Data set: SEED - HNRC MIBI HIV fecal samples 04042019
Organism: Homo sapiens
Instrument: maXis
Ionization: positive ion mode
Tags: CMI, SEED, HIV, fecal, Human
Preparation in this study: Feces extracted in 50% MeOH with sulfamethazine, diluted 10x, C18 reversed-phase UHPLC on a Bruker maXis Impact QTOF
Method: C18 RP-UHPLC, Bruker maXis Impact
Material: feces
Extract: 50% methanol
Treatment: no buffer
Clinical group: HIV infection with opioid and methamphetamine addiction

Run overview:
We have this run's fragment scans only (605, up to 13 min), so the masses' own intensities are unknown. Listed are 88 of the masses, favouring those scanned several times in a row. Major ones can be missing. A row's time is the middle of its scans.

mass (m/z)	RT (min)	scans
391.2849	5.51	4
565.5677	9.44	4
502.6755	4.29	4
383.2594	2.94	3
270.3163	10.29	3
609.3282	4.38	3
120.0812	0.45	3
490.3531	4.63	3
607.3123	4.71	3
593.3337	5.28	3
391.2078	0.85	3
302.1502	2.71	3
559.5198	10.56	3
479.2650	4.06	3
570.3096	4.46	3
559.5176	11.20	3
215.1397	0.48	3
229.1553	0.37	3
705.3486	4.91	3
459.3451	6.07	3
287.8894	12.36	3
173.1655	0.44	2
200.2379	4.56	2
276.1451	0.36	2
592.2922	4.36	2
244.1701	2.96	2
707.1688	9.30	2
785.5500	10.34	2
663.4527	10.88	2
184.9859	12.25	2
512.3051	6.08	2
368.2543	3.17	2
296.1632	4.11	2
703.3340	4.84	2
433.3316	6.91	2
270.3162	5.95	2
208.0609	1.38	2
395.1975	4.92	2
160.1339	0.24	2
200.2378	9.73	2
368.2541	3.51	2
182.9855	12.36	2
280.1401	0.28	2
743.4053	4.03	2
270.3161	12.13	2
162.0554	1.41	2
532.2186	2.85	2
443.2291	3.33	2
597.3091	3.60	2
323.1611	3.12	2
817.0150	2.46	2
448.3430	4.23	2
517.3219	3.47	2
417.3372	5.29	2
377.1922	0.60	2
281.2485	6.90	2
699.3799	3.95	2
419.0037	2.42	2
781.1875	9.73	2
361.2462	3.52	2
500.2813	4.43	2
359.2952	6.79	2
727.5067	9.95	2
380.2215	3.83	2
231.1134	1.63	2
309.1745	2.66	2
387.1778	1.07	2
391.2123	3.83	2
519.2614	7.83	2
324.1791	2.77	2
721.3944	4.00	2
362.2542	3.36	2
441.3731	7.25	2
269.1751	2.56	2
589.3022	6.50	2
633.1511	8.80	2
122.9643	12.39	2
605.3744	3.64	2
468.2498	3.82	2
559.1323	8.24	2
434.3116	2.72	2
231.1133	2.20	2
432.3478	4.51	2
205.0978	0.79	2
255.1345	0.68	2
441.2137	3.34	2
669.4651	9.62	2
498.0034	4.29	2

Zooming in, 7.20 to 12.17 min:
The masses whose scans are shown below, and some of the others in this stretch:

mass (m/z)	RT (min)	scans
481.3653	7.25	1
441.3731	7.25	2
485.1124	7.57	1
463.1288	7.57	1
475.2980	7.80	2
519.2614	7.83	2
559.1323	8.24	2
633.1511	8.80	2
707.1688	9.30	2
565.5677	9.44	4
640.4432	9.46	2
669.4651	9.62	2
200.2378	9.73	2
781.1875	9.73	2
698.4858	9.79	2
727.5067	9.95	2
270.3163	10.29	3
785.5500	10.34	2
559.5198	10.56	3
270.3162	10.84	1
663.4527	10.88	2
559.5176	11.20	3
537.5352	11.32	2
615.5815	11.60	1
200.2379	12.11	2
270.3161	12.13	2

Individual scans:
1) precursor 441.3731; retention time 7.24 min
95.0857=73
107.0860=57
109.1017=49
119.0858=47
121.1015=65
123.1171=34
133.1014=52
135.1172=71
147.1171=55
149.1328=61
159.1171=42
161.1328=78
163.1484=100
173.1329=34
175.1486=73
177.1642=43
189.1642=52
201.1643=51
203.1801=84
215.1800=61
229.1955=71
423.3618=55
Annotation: Peaks explained: 203.1801 C15H23+, 163.1484 C12H19+, 161.1328 C12H17+. Soyaspongenol C, C30H48O2, [M+H]+, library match (level 2). SMILES CC1(C)C=CC2(C)CCC3(C)C(=CCC4C5(C)CCC(O)C(C)(CO)C5CCC43C)C2C1

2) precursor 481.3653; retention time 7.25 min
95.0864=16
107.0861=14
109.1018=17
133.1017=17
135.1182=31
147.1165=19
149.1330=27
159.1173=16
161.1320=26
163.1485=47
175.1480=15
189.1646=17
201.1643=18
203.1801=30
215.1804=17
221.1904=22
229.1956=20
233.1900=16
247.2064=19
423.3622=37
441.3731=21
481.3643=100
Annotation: Fragment formulas: 229.1956 C17H25+, 221.1904 C15H25O+, 203.1801 C15H23+, 163.1485 C12H19+, 161.1320 C12H17+, 149.1330 C11H17+. Ion C30H50NaO3+, likely [M+Na]+ of C30H50O3; structure open. (p = 0.86)

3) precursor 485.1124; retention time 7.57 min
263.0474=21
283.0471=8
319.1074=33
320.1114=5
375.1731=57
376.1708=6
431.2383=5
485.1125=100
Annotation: Composition C23H21F3N2NaO3S+; not identified further. This ion alone may not settle the call.

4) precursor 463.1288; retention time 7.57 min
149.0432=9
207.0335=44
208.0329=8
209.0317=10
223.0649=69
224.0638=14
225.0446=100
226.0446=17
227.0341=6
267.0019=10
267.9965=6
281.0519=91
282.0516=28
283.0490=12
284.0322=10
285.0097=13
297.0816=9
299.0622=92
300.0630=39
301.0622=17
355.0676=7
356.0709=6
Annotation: No formula scored well. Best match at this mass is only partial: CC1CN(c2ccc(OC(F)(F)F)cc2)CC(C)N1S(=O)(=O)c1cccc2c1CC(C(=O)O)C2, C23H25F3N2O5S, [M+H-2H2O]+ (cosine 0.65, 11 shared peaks).

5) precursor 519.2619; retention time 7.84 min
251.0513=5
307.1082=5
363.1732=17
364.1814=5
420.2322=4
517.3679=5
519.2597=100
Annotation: Tentative composition C32H36N2NaO3+. This ion alone may not settle the call. (p = 0.79)

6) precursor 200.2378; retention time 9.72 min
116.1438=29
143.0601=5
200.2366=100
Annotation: Composition C13H30N+; not identified further. (p = 0.98) Class: Organonitrogen compounds. This scan alone may not settle the call.

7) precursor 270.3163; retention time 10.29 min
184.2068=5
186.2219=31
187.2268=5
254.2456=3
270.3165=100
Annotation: Fragment formulas: 186.2219 C12H28N+, 184.2068 C12H26N+. Composition C18H40N+; not identified further. (p = 0.99) Class: Organonitrogen compounds.

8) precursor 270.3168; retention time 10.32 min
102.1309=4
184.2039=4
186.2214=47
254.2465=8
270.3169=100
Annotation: Composition C18H40N+; not identified further. (p = 1.00) Class: Organonitrogen compounds.

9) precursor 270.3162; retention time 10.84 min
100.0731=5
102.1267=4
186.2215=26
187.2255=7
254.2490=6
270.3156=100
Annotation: Composition C18H40N+; not identified further. (p = 1.00) Class: Organonitrogen compounds.

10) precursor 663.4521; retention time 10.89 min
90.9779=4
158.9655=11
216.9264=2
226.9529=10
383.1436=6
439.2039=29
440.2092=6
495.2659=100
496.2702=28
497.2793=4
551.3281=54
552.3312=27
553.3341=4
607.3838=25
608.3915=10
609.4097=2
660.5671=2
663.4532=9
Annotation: Fragments: 551.3281 C34H48O4P+, 495.2659 C30H40O4P+, 439.2039 C26H32O4P+, 383.1436 C22H24O4P+. Tris(2,4-di-tert-butylphenyl)phosphate, C42H63O4P, [M+H]+, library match (level 2). SMILES CC(C)(C)c1ccc(OP(=O)(Oc2ccc(C(C)(C)C)cc2C(C)(C)C)Oc2ccc(C(C)(C)C)cc2C(C)(C)C)c(C(C)(C)C)c1 A positional isomer or stereoisomer could give the same spectrum. Belongs to Organic acids and derivatives / Organic phosphoric acids and derivatives.

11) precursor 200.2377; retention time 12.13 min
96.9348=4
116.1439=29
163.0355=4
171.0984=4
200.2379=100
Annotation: Composition C13H30N+; not identified further. (p = 0.99) Class: Organonitrogen compounds.

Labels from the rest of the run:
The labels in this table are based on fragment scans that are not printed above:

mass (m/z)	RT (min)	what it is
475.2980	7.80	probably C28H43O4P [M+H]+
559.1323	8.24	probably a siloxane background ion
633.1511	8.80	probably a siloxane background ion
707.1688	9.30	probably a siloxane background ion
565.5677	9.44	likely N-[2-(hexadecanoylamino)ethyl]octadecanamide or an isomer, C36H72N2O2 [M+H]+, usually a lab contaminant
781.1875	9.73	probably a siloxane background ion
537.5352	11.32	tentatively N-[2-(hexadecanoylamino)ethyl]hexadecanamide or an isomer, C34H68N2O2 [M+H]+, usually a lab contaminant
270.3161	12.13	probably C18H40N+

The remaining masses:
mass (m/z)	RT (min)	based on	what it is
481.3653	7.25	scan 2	probably C30H50O3 [M+Na]+
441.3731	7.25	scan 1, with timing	putatively Soyaspongenol C, C30H48O2 [M+H]+, though it may just be [M+H-H2O]+ of the molecule that gives 481.3653 (C30H50O3)
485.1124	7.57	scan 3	probably C23H21F3N2NaO3S+
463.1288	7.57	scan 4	unassigned
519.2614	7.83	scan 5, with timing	tentatively C32H36N2NaO3+, though it may just be [M+2Na-H]+ of the molecule that gives 475.2980 (C28H43O4P)
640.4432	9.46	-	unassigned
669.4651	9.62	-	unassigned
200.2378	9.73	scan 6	probably C13H30N+
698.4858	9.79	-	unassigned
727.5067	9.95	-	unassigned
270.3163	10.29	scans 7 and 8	C18H40N+
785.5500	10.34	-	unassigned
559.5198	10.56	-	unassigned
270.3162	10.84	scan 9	C18H40N+
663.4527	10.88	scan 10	putatively Tris(2,4-di-tert-butylphenyl)phosphate, C42H63O4P [M+H]+, usually a lab contaminant
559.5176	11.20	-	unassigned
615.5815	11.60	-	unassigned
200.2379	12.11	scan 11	C13H30N+